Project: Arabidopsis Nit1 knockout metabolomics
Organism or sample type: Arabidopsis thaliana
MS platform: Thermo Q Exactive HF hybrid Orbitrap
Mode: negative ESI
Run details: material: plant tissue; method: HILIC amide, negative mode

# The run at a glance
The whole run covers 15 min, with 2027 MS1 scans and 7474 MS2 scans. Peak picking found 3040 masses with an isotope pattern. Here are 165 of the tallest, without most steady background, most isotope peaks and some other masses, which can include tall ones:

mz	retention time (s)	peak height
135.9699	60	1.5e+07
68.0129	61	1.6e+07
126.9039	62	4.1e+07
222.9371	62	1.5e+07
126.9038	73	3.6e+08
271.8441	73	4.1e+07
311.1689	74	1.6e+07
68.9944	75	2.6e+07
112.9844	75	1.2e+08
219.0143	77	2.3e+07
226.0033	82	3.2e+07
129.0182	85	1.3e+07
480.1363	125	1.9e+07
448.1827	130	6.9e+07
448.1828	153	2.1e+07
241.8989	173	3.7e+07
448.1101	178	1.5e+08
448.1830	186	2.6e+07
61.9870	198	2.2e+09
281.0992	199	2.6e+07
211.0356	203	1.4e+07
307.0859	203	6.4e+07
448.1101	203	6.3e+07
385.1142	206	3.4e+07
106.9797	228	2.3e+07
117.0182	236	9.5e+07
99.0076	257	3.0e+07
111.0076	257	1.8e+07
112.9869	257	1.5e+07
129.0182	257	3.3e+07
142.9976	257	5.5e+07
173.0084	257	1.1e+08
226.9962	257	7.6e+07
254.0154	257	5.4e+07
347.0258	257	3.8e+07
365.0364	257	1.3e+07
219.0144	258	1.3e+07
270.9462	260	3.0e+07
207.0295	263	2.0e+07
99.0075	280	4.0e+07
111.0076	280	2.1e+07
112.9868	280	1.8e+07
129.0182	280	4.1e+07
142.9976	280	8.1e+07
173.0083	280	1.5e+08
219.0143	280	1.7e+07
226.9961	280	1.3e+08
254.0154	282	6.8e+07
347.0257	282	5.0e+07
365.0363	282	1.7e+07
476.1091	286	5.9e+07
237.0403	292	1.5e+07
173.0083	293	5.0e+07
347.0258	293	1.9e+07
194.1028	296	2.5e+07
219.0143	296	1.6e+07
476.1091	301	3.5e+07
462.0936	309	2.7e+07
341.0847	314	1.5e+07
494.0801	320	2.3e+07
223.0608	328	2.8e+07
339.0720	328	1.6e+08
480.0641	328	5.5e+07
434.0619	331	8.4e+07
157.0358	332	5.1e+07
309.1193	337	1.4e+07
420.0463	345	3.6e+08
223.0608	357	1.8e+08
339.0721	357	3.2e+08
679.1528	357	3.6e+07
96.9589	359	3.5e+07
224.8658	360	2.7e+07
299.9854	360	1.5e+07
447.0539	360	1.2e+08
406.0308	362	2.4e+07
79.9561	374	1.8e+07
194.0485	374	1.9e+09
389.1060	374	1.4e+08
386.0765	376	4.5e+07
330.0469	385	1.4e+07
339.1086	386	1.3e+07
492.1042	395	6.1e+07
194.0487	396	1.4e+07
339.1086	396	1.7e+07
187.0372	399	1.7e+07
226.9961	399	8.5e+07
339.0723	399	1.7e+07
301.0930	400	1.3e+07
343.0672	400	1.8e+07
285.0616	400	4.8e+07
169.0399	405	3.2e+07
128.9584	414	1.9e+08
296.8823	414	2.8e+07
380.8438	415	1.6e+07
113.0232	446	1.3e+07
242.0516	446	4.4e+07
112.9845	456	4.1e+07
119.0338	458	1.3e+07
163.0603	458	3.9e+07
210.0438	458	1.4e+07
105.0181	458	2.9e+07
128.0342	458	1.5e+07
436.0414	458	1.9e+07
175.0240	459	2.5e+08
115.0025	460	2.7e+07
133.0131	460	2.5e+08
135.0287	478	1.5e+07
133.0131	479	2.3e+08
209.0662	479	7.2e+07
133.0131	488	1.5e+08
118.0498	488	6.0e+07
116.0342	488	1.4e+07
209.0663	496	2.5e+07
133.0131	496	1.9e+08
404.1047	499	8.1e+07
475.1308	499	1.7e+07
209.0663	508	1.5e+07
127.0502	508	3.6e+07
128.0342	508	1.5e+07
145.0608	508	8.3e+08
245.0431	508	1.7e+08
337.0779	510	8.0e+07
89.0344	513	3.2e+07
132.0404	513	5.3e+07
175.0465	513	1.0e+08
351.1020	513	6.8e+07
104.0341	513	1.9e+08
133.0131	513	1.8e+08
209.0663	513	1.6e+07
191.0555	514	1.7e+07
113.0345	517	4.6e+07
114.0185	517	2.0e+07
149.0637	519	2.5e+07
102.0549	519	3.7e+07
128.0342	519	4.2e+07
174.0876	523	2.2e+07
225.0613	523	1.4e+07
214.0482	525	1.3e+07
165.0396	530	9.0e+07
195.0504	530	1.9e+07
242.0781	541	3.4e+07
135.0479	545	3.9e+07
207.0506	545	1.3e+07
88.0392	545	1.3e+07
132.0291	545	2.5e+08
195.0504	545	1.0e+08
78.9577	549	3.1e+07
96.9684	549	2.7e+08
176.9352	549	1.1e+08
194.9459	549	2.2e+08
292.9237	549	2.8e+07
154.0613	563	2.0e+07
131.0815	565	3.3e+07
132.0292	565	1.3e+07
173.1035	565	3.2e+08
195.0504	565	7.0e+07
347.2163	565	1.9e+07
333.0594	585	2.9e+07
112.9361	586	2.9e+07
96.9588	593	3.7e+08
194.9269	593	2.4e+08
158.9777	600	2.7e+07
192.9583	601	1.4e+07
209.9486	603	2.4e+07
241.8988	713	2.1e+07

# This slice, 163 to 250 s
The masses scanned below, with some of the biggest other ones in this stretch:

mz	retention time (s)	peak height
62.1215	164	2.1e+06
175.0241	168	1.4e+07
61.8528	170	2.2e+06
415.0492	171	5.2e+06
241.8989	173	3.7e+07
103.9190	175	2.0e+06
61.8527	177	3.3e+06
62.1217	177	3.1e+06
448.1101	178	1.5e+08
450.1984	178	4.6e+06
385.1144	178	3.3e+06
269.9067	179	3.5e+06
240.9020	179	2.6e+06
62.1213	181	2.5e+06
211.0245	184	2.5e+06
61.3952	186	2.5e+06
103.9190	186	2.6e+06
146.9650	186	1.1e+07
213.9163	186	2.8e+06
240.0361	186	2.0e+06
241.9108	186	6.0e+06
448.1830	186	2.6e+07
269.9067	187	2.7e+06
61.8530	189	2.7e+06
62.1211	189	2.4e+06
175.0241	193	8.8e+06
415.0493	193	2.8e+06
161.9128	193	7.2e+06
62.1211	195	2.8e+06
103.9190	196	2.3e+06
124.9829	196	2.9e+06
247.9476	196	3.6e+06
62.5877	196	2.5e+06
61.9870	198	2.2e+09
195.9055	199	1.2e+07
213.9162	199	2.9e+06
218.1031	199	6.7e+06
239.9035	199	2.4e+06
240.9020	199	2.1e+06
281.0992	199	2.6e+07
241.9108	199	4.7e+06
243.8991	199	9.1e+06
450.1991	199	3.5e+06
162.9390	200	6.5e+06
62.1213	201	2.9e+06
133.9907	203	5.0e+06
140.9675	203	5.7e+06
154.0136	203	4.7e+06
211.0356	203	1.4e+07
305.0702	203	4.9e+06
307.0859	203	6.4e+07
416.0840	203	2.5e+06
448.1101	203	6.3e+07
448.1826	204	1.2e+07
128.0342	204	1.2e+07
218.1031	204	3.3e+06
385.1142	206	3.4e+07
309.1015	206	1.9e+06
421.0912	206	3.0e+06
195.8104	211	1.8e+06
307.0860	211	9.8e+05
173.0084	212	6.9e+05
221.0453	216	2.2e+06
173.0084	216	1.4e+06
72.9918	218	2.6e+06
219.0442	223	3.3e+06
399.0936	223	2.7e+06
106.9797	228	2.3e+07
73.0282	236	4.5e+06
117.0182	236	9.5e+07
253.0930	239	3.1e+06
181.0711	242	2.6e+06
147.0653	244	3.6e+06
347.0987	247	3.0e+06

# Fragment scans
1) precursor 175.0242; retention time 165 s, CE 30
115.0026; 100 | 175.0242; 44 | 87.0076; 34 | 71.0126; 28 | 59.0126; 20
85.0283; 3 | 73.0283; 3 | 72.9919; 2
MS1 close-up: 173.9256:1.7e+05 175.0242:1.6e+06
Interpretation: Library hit: Ascorbic acid; C6H8O6; [M-H]-; O=C1OC(C(O)CO)C(O)=C1O. Alternative with the same formula: OCC(O)c1oc(O)c(O)c1O. Class: Dihydrofurans.
Assigned peaks: 59.0126 C2H3O2- (loss of C4H4O4) | 71.0126 C3H3O2- (loss of C3H4O4) | 72.9919 C2HO3- (loss of C4H6O3) | 73.0283 C3H5O2- (loss of C3H2O4) | 85.0283 C4H5O2- (loss of C2H2O4) | 87.0076 C3H3O3- (loss of C3H4O3) | 115.0026 C4H3O4- (loss of C2H4O2) | 175.0242 C6H7O6- precursor

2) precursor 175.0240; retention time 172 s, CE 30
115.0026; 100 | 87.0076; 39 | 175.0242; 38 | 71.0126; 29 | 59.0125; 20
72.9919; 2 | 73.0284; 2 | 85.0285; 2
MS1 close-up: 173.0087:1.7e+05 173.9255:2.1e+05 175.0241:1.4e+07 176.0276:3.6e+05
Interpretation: Ascorbic acid, C6H8O6, [M-H]-, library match (level 2). SMILES C(O)C(O)C1OC(=O)C(O)=C1O Could also be OCC(O)c1oc(O)c(O)c1O. Belongs to Organoheterocyclic compounds / Dihydrofurans.
Assigned peaks: 59.0125 C2H3O2- (loss of C4H4O4) | 71.0126 C3H3O2- (loss of C3H4O4) | 72.9919 C2HO3- (loss of C4H6O3) | 73.0284 C3H5O2- (loss of C3H2O4) | 85.0285 C4H5O2- (loss of C2H2O4) | 87.0076 C3H3O3- (loss of C3H4O3) | 115.0026 C4H3O4- (loss of C2H4O2) | 175.0242 C6H7O6- precursor

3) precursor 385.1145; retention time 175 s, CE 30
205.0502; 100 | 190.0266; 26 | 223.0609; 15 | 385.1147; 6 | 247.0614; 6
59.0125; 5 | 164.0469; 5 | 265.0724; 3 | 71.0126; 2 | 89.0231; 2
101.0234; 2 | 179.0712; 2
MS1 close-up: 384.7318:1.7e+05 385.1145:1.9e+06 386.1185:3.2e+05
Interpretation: Ion C17H21O10-, likely [M-H]- of C17H22O10; structure open. Class: Cinnamic acids and derivatives.
Ranked candidates for C17H22O10 [M-H]-: Sinapoylhexoside, COc1cc(C=CC(=O)OC2OC(CO)C(O)C(O)C2O)cc(OC)c1O (0.22) | COc1cc(C=CC(=O)OC2C(O)OC(CO)C(O)C2O)cc(OC)c1O (in silico) (0.12) | COc1cc(C=CC(=O)OC2C(O)C(O)OC(CO)C2O)cc(OC)c1O (0.04) | COc1cc(C=CC(=O)OCC2OC(O)C(O)C(O)C2O)cc(OC)c1O (0.03) | none of these (0.59)
Assigned peaks: 59.0125 C2H3O2- | 205.0502 C11H9O4- (loss of C6H12O6) | 223.0609 C11H11O5- (loss of C6H10O5) | 247.0614 C13H11O5- (loss of C4H10O5) | 385.1147 C17H21O10- precursor

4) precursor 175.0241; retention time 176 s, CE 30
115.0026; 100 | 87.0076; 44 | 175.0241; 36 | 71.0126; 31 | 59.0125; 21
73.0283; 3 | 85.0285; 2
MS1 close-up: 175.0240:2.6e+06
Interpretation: Neutral formula C6H8O6 ([M-H]-); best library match Ascorbic acid, SMILES O=C1OC(C(O)CO)C(O)=C1O. The spectrum does not separate it from OCC(O)c1oc(O)c(O)c1O. Belongs to Dihydrofurans.
Assigned peaks: 59.0125 C2H3O2- (loss of C4H4O4) | 71.0126 C3H3O2- (loss of C3H4O4) | 73.0283 C3H5O2- (loss of C3H2O4) | 85.0285 C4H5O2- (loss of C2H2O4) | 87.0076 C3H3O3- (loss of C3H4O3) | 115.0026 C4H3O4- (loss of C2H4O2) | 175.0241 C6H7O6- precursor

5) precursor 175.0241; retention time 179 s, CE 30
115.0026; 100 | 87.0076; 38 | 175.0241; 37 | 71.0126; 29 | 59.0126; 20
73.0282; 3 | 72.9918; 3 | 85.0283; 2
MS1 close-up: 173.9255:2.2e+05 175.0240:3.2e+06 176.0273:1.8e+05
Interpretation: C6H8O6, seen as [M-H]-. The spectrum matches Ascorbic acid, O=C1OC(C(O)CO)C(O)=C1O (MSI level 2). The spectrum does not separate it from OCC(O)c1oc(O)c(O)c1O. (Organoheterocyclic compounds > Dihydrofurans).
Assigned peaks: 59.0126 C2H3O2- (loss of C4H4O4) | 71.0126 C3H3O2- (loss of C3H4O4) | 72.9918 C2HO3- (loss of C4H6O3) | 73.0282 C3H5O2- (loss of C3H2O4) | 85.0283 C4H5O2- (loss of C2H2O4) | 87.0076 C3H3O3- (loss of C3H4O3) | 115.0026 C4H3O4- (loss of C2H4O2) | 175.0241 C6H7O6- precursor

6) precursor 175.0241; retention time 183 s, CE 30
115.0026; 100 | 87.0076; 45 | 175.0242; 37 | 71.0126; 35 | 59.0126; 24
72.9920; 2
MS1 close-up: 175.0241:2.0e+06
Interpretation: Putatively Ascorbic acid (C6H8O6, [M-H]-): O=C1OC(C(O)CO)C(O)=C1O Could also be OCC(O)c1oc(O)c(O)c1O. Compound class: Dihydrofurans.
Assigned peaks: 59.0126 C2H3O2- (loss of C4H4O4) | 71.0126 C3H3O2- (loss of C3H4O4) | 72.9920 C2HO3- (loss of C4H6O3) | 87.0076 C3H3O3- (loss of C3H4O3) | 115.0026 C4H3O4- (loss of C2H4O2) | 175.0242 C6H7O6- precursor

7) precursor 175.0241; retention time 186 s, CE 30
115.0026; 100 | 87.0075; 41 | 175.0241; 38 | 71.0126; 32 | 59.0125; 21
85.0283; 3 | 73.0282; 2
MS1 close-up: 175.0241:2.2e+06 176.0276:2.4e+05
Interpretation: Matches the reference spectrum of Ascorbic acid. Formula C6H8O6, ion [M-H]-, structure C(O)(CO)C1OC(=O)C(O)=C1O. Ambiguous: OCC(O)c1oc(O)c(O)c1O fits too. Compound class: Organoheterocyclic compounds > Dihydrofurans.
Assigned peaks: 59.0125 C2H3O2- (loss of C4H4O4) | 71.0126 C3H3O2- (loss of C3H4O4) | 73.0282 C3H5O2- (loss of C3H2O4) | 85.0283 C4H5O2- (loss of C2H2O4) | 87.0075 C3H3O3- (loss of C3H4O3) | 115.0026 C4H3O4- (loss of C2H4O2) | 175.0241 C6H7O6- precursor

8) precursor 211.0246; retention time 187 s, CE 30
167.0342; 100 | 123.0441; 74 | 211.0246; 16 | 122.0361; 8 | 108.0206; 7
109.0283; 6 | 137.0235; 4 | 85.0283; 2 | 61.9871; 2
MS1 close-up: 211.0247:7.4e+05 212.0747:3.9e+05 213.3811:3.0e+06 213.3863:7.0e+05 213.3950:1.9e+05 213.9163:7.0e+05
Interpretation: Ion C9H7O6-, likely [M-H]- of C9H8O6; structure open. Class: Benzene and substituted derivatives.
Ranked candidates for C9H8O6 [M-H]-: 4-(carboxymethyl)-2,5-dihydroxybenzoic acid, O=C(O)Cc1cc(O)c(C(=O)O)cc1O (0.35) | O=C(O)C(C(=O)O)c1ccc(O)c(O)c1 (in silico) (0.06) | 2-(carboxymethyl)-4,5-dihydroxybenzoic acid, O=C(O)Cc1cc(O)c(O)cc1C(=O)O (0.05) | none of these (0.54)
Assigned peaks: 109.0283 C6H5O2- (loss of C3H2O4) | 123.0441 C7H7O2- (loss of C2O4) | 137.0235 C7H5O3- (loss of C2H2O3) | 167.0342 C8H7O4- (loss of CO2) | 211.0246 C9H7O6- precursor

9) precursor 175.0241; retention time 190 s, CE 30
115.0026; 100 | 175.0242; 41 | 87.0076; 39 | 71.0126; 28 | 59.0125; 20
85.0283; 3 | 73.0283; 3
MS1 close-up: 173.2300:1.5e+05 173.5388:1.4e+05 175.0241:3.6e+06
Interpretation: [M-H]-, C6H8O6, OC(CO)C1OC(=O)C(O)=C1O, Ascorbic acid [level 2] The spectrum does not separate it from OCC(O)c1oc(O)c(O)c1O. (Organoheterocyclic compounds / Dihydrofurans).
Assigned peaks: 59.0125 C2H3O2- (loss of C4H4O4) | 71.0126 C3H3O2- (loss of C3H4O4) | 73.0283 C3H5O2- (loss of C3H2O4) | 85.0283 C4H5O2- (loss of C2H2O4) | 87.0076 C3H3O3- (loss of C3H4O3) | 115.0026 C4H3O4- (loss of C2H4O2) | 175.0242 C6H7O6- precursor

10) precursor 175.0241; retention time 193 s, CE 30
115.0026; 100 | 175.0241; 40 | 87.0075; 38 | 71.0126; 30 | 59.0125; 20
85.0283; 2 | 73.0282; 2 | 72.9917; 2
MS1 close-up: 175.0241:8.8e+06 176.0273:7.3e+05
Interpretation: Level 2: Ascorbic acid | C6H8O6 | [M-H]- | O=C1OC(C(O)CO)C(O)=C1O The isomer OCC(O)c1oc(O)c(O)c1O fits about as well. (Dihydrofurans).
Assigned peaks: 59.0125 C2H3O2- (loss of C4H4O4) | 71.0126 C3H3O2- (loss of C3H4O4) | 72.9917 C2HO3- (loss of C4H6O3) | 73.0282 C3H5O2- (loss of C3H2O4) | 85.0283 C4H5O2- (loss of C2H2O4) | 87.0075 C3H3O3- (loss of C3H4O3) | 115.0026 C4H3O4- (loss of C2H4O2) | 175.0241 C6H7O6- precursor

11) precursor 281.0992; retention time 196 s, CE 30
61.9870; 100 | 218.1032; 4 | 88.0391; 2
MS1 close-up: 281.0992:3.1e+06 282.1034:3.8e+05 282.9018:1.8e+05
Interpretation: The ion is C9H17N2O8-.

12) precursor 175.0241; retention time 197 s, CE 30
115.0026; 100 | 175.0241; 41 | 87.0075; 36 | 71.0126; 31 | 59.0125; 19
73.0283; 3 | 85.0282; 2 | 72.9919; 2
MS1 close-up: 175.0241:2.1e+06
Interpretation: Putatively Ascorbic acid (C6H8O6, [M-H]-): O=C1OC(C(O)CO)C(O)=C1O The isomer OCC(O)c1oc(O)c(O)c1O fits about as well. Class: Organoheterocyclic compounds / Dihydrofurans.
Assigned peaks: 59.0125 C2H3O2- (loss of C4H4O4) | 71.0126 C3H3O2- (loss of C3H4O4) | 72.9919 C2HO3- (loss of C4H6O3) | 73.0283 C3H5O2- (loss of C3H2O4) | 85.0282 C4H5O2- (loss of C2H2O4) | 87.0075 C3H3O3- (loss of C3H4O3) | 115.0026 C4H3O4- (loss of C2H4O2) | 175.0241 C6H7O6- precursor

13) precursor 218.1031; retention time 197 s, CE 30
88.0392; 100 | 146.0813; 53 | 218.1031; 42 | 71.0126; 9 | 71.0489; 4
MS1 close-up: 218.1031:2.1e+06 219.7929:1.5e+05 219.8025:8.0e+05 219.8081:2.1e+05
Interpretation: [M-H]-, C9H17NO5, C(CC(=O)O)NC(=O)C(O)C(C)(C)CO, pantothenic acid [level 2]. (Organooxygen compounds).
Assigned peaks: 71.0126 C3H3O2- (loss of C6H13NO3) | 71.0489 C4H7O- (loss of C5H9NO4) | 88.0392 C3H6NO2- (loss of C6H10O3) | 146.0813 C6H12NO3- (loss of C3H4O2) | 218.1031 C9H16NO5- precursor

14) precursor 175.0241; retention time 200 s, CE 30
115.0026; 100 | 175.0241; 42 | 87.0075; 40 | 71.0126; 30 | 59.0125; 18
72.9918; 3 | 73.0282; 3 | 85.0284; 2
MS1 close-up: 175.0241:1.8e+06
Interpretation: Ascorbic acid, C6H8O6, [M-H]-, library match (level 2). SMILES OCC(O)C1OC(=O)C(O)=C1O The spectrum does not separate it from OCC(O)c1oc(O)c(O)c1O. Compound class: Dihydrofurans.
Assigned peaks: 59.0125 C2H3O2- (loss of C4H4O4) | 71.0126 C3H3O2- (loss of C3H4O4) | 72.9918 C2HO3- (loss of C4H6O3) | 73.0282 C3H5O2- (loss of C3H2O4) | 85.0284 C4H5O2- (loss of C2H2O4) | 87.0075 C3H3O3- (loss of C3H4O3) | 115.0026 C4H3O4- (loss of C2H4O2) | 175.0241 C6H7O6- precursor

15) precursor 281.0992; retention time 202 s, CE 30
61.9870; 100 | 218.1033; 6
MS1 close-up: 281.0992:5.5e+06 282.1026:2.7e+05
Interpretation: Elutes with scan 13, and the two masses fit one molecule, C9H17NO5, as [M-H]- there and [M+NO3]- here. That would make the ion C9H17N2O8-.

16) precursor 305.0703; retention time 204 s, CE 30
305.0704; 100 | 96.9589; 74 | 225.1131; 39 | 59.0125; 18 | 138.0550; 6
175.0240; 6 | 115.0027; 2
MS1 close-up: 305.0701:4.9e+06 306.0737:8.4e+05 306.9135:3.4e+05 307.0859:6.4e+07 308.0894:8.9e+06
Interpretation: Ion C12H17O7S-, likely [M-H]- of C12H18O7S; structure open.
Assigned peaks: 59.0125 C2H3O2- | 96.9589 HO4S- | 175.0240 C6H7O6- (loss of C6H10OS) | 225.1131 C12H17O4- (loss of SO3) | 305.0704 C12H17O7S- precursor

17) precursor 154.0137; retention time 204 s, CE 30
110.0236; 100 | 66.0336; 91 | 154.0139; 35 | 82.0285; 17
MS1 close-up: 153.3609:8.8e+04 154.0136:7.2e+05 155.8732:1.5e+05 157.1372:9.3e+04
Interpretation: Ion C6H4NO4-, likely [M-H]- of C6H5NO4; structure open.
Ranked candidates for C6H5NO4 [M-H]-: Citrazinic acid, O=C(O)c1cc(O)[nH]c(=O)c1 (0.14) | O=C(O)C1=CC(O)C(=O)N=C1 (in silico) (0.03) | none of these (0.83)
Assigned peaks: 66.0336 C4H4N- (loss of C2O4) | 82.0285 C4H4NO- (loss of C2O3) | 110.0236 C5H4NO2- (loss of CO2) | 154.0139 C6H4NO4- precursor

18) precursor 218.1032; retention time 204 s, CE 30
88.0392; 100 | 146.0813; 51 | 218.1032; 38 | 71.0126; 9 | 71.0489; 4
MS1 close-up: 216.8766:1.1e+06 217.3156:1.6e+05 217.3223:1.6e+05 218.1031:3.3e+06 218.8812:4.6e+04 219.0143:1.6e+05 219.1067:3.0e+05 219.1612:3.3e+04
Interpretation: Putatively pantothenic acid (C9H17NO5, [M-H]-): CC(C)(CO)C(O)C(=O)NCCC(=O)O. Class: Organooxygen compounds.
Assigned peaks: 71.0126 C3H3O2- (loss of C6H13NO3) | 71.0489 C4H7O- (loss of C5H9NO4) | 88.0392 C3H6NO2- (loss of C6H10O3) | 146.0813 C6H12NO3- (loss of C3H4O2) | 218.1032 C9H16NO5- precursor

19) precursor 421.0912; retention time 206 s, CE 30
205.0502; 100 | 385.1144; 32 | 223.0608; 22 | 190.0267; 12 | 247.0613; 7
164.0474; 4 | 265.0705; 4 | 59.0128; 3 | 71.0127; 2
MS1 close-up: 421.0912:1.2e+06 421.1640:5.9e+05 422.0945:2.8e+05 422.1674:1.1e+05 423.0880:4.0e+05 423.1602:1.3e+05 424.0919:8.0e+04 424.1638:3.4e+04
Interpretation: Ion C17H22ClO10-, likely [M+Cl]- of C17H22O10; structure open. Class: Cinnamic acids and derivatives. This ion alone may not settle the call.
Assigned peaks: 205.0502 C11H9O4- | 223.0608 C11H11O5- (loss of C6H11ClO5) | 385.1144 C17H21O10- (loss of HCl)

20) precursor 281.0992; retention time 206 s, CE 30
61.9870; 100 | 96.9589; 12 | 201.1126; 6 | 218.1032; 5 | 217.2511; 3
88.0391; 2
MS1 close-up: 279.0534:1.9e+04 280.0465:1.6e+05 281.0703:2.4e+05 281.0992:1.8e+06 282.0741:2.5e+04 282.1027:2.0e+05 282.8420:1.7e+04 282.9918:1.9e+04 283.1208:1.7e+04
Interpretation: Elutes with scan 13, and together they fit one molecule, C9H17NO5, as [M-H]- there and [M+NO3]- here. So this ion is probably C9H17N2O8-.

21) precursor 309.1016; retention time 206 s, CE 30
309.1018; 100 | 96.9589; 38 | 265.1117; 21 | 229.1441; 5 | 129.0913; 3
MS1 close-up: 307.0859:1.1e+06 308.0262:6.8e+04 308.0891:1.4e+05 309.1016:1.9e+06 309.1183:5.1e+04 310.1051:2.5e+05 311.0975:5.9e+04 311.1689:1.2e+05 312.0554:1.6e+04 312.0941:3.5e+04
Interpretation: Ion C12H21O7S-, likely [M-H]- of C12H22O7S; structure open.
Assigned peaks: 96.9589 HO4S- | 129.0913 C7H13O2- (loss of C5H8O5S) | 229.1441 C12H21O4- (loss of SO3) | 265.1117 C11H21O5S- (loss of CO2) | 309.1018 C12H21O7S- precursor

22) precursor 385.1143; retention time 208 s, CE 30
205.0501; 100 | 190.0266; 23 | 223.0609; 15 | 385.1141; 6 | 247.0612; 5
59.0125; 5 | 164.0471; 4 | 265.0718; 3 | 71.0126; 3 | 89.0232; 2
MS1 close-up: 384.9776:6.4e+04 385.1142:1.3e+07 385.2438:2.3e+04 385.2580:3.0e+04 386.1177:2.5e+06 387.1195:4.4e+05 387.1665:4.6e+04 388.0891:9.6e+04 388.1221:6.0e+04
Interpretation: Comes out with scan 19, and the two masses fit one molecule, C17H22O10, as [M+Cl]- there and [M-H]- here. So this ion is probably C17H21O10-.
Assigned peaks: 59.0125 C2H3O2- | 205.0501 C11H9O4- (loss of C6H12O6) | 223.0609 C11H11O5- (loss of C6H10O5) | 247.0612 C13H11O5- (loss of C4H10O5) | 385.1141 C17H21O10- precursor

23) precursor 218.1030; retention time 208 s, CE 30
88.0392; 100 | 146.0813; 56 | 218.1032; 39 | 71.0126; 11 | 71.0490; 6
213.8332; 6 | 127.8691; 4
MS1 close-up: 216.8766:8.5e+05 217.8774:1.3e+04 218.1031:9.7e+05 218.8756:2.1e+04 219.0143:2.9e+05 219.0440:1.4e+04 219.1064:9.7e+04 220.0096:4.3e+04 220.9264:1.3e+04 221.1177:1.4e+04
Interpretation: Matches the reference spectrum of pantothenic acid. Formula C9H17NO5, ion [M-H]-, structure OC(C(=O)NCCC(=O)O)C(C)(C)CO. Compound class: Organooxygen compounds.
Assigned peaks: 71.0126 C3H3O2- (loss of C6H13NO3) | 71.0490 C4H7O- (loss of C5H9NO4) | 88.0392 C3H6NO2- (loss of C6H10O3) | 146.0813 C6H12NO3- (loss of C3H4O2) | 218.1032 C9H16NO5- precursor

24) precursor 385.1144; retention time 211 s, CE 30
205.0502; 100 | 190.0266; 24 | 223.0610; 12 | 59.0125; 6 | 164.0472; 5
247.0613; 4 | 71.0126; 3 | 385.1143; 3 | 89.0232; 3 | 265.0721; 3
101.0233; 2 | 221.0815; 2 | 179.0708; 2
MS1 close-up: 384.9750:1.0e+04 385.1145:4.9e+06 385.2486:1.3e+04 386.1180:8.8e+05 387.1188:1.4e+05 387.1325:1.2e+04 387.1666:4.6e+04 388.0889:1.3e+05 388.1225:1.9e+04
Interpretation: Elutes with scan 19, and the two masses fit one molecule, C17H22O10, as [M+Cl]- there and [M-H]- here. So this ion is probably C17H21O10-.
Assigned peaks: 59.0125 C2H3O2- | 205.0502 C11H9O4- (loss of C6H12O6) | 223.0610 C11H11O5- (loss of C6H10O5) | 247.0613 C13H11O5- (loss of C4H10O5) | 385.1143 C17H21O10- precursor

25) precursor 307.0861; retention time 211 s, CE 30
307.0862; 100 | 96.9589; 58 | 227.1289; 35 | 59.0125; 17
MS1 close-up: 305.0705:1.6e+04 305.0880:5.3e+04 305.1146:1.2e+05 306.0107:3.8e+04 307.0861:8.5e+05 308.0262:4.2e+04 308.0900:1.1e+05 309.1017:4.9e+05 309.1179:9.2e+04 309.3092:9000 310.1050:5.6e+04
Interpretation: Ion C12H19O7S-, likely [M-H]- of C12H20O7S; structure open.
Ranked candidates for C12H20O7S [M-H]-: 11-sulfooxy-9,10-dihydrojasmonic acid, CC(CCCC1C(=O)CCC1CC(=O)O)OS(=O)(=O)O (0.16) | 12-sulfooxy-9,10-dihydrojasmonic acid, O=C(O)CC1CCC(=O)C1CCCCCOS(=O)(=O)O (0.06) | none of these (0.78)
Assigned peaks: 59.0125 C2H3O2- | 96.9589 HO4S- | 227.1289 C12H19O4- (loss of SO3) | 307.0862 C12H19O7S- precursor

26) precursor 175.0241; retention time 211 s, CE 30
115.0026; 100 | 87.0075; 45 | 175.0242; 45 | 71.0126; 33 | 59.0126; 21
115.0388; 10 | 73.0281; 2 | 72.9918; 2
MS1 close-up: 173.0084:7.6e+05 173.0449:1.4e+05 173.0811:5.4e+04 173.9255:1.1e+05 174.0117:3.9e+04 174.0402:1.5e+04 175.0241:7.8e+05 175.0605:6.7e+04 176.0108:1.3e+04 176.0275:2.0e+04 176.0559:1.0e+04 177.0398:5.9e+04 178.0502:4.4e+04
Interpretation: Neutral formula C6H8O6 ([M-H]-); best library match Ascorbic acid, SMILES O=C1OC(C(O)CO)C(O)=C1O. Alternative with the same formula: OCC(O)c1oc(O)c(O)c1O. Class: Organoheterocyclic compounds / Dihydrofurans.
Assigned peaks: 59.0126 C2H3O2- (loss of C4H4O4) | 71.0126 C3H3O2- (loss of C3H4O4) | 72.9918 C2HO3- (loss of C4H6O3) | 73.0281 C3H5O2- (loss of C3H2O4) | 87.0075 C3H3O3- (loss of C3H4O3) | 115.0026 C4H3O4- (loss of C2H4O2) | 175.0242 C6H7O6- precursor

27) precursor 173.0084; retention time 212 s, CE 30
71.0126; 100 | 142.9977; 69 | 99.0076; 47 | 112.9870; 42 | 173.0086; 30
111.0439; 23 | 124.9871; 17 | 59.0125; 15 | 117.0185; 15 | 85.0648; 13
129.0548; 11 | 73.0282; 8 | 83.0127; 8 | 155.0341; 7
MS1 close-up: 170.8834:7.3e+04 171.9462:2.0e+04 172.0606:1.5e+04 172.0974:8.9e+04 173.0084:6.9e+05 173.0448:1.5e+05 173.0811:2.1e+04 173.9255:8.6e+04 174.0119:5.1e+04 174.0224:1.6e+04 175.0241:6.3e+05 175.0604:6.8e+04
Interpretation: Formula C6H6O6, ion [M-H]-. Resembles Dehydroascorbic acid (O=C1OC(C(O)CO)C(=O)C1=O) but not peak for peak; possibly an isomer. Class: Lactones.
Assigned peaks: 59.0125 C2H3O2- (loss of C4H2O4) | 71.0126 C3H3O2- (loss of C3H2O4) | 73.0282 C3H5O2- (loss of C3O4) | 83.0127 C4H3O2- (loss of C2H2O4) | 99.0076 C4H3O3- (loss of C2H2O3) | 112.9870 C4HO4- (loss of C2H4O2) | 142.9977 C5H3O5- (loss of CH2O) | 173.0086 C6H5O6- precursor

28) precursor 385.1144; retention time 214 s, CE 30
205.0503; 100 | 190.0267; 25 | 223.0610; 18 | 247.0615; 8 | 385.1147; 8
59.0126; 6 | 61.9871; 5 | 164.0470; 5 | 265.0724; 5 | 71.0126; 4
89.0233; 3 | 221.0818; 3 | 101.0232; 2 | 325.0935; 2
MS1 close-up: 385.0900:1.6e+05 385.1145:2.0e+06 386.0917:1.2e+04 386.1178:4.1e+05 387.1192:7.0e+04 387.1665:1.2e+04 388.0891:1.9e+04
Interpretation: Appears at about the same time as scan 19, and together they fit one molecule, C17H22O10, as [M+Cl]- there and [M-H]- here. That would make the ion C17H21O10-.
Assigned peaks: 59.0126 C2H3O2- | 205.0503 C11H9O4- (loss of C6H12O6) | 223.0610 C11H11O5- (loss of C6H10O5) | 385.1147 C17H21O10- precursor

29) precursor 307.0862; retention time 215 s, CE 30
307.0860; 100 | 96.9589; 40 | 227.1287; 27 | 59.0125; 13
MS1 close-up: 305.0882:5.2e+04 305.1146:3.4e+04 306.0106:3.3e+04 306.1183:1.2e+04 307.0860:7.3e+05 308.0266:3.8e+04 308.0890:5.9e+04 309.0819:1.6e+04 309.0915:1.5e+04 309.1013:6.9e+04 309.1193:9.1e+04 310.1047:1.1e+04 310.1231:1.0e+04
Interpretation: Ion C12H19O7S-, likely [M-H]- of C12H20O7S; structure open.
Ranked candidates for C12H20O7S [M-H]-: 11-sulfooxy-9,10-dihydrojasmonic acid, CC(CCCC1C(=O)CCC1CC(=O)O)OS(=O)(=O)O (0.16) | 12-sulfooxy-9,10-dihydrojasmonic acid, O=C(O)CC1CCC(=O)C1CCCCCOS(=O)(=O)O (0.06) | none of these (0.78)
Assigned peaks: 59.0125 C2H3O2- | 96.9589 HO4S- | 227.1287 C12H19O4- (loss of SO3) | 307.0860 C12H19O7S- precursor

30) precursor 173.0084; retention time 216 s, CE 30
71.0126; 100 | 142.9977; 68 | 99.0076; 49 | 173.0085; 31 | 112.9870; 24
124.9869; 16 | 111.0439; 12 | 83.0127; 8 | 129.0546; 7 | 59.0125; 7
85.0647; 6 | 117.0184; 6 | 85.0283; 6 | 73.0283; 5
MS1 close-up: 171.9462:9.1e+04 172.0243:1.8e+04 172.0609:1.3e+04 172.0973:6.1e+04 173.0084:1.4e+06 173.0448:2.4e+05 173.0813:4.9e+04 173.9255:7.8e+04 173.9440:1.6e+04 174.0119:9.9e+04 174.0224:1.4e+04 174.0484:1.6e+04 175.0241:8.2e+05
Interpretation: C6H6O6, seen as [M-H]-. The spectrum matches Dehydroascorbic acid, O=C1OC(C(O)CO)C(=O)C1=O (MSI level 2). Belongs to Lactones.
Assigned peaks: 59.0125 C2H3O2- acetate or sugar cross-ring ion | 71.0126 C3H3O2- (loss of C3H2O4) | 73.0283 C3H5O2- (loss of C3O4) | 83.0127 C4H3O2- (loss of C2H2O4) | 85.0283 C4H5O2- (loss of C2O4) | 99.0076 C4H3O3- (loss of C2H2O3) | 112.9870 C4HO4- (loss of C2H4O2) | 142.9977 C5H3O5- (loss of CH2O) | 173.0085 C6H5O6- precursor

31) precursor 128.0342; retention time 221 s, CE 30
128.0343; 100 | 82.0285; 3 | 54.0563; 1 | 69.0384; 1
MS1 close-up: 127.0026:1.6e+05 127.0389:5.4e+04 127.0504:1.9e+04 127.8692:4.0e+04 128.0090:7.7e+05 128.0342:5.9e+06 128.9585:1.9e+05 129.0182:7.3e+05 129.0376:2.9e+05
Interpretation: The ion is C5H6NO3-.
Assigned peaks: 82.0285 C4H4NO- (loss of CH2O2) | 128.0343 C5H6NO3- precursor

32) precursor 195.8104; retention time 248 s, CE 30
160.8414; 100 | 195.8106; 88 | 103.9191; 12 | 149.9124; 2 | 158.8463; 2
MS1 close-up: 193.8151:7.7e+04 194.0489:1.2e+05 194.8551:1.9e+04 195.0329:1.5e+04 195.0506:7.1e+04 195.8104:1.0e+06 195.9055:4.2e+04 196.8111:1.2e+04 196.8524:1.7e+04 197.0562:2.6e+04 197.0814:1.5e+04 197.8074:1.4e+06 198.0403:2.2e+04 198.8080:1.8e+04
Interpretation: Reads as inorganic or metal-containing ion.

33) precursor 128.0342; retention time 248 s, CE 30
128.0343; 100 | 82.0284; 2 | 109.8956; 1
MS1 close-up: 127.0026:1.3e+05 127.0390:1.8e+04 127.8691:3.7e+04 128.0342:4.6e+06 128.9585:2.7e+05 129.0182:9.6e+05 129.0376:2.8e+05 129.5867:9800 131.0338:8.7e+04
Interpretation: The ion is C5H6NO3-. Class: Carboxylic acids and derivatives. A better scan would help confirm this.
Assigned peaks: 82.0284 C4H4NO- (loss of CH2O2) | 128.0343 C5H6NO3- precursor

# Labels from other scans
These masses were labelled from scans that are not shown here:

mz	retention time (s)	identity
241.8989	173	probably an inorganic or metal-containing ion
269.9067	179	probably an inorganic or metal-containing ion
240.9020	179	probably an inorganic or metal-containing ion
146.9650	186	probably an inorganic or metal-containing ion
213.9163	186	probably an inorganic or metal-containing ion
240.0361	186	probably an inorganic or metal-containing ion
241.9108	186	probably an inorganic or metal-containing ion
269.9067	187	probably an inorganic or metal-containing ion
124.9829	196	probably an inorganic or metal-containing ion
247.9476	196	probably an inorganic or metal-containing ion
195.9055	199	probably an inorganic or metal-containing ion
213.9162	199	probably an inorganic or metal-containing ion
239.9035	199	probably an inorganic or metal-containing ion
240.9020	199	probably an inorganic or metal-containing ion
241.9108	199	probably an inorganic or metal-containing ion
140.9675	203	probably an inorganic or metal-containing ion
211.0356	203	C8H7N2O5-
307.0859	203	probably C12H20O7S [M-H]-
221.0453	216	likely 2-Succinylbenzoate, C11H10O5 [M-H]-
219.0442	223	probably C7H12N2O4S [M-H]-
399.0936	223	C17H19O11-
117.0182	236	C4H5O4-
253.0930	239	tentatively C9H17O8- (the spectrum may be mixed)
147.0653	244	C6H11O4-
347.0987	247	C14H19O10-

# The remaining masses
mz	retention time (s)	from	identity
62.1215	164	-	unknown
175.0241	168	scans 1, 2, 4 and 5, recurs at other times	putatively Ascorbic acid or an isomer, C6H8O6 [M-H]- (perhaps background, or a peak's tail)
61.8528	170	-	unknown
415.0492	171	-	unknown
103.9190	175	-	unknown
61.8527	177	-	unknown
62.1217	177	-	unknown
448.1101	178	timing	probably [M+NO3]- of the molecule that gives 385.1144 (C17H22O10)
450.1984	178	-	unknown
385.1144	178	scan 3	probably C17H22O10 [M-H]-
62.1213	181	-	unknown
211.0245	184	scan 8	probably C9H8O6 [M-H]-
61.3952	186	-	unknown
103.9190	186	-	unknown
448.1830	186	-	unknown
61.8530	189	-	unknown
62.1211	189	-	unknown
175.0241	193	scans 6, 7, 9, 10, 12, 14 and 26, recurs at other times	putatively Ascorbic acid or an isomer, C6H8O6 [M-H]- (perhaps background, or a peak's tail)
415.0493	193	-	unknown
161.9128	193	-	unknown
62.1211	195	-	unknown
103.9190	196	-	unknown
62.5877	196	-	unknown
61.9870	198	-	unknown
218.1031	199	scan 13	putatively pantothenic acid, C9H17NO5 [M-H]-
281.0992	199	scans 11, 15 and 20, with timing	probably [M+NO3]- of the molecule that gives 218.1031 (putatively pantothenic acid)
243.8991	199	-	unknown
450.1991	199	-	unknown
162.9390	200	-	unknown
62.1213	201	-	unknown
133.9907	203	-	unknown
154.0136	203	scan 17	probably C6H5NO4 [M-H]-
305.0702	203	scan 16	probably C12H18O7S [M-H]-
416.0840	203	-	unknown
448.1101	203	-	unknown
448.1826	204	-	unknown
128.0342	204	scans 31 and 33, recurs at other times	C5H6NO3- (perhaps background, or a peak's tail)
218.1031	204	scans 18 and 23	putatively pantothenic acid, C9H17NO5 [M-H]-
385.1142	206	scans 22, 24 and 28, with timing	probably [M-H]- of the molecule that gives 421.0912 (C17H22O10)
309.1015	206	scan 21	probably C12H22O7S [M-H]-
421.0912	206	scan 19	probably C17H22O10 [M+Cl]-
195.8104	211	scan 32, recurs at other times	probably an inorganic or metal-containing ion (perhaps background, or a peak's tail)
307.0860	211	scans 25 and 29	probably C12H20O7S [M-H]-
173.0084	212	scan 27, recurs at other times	tentatively Dehydroascorbic acid or an isomer, C6H6O6 [M-H]- (perhaps background, or a peak's tail)
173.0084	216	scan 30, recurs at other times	putatively Dehydroascorbic acid, C6H6O6 [M-H]- (perhaps background, or a peak's tail)
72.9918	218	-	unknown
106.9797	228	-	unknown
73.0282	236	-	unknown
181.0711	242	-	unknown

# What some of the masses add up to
- At 178 s, 2 masses probably come from one molecule, C17H22O10: 385.1144 [M-H]- and 448.1101 [M+NO3]-.
- At 199 s, 2 masses probably come from one molecule, putatively pantothenic acid (C9H17NO5): 218.1031 [M-H]- and 281.0992 [M+NO3]-.
- At 206 s, 2 masses probably come from one molecule, C17H22O10: 421.0912 [M+Cl]- and 385.1142 [M-H]-.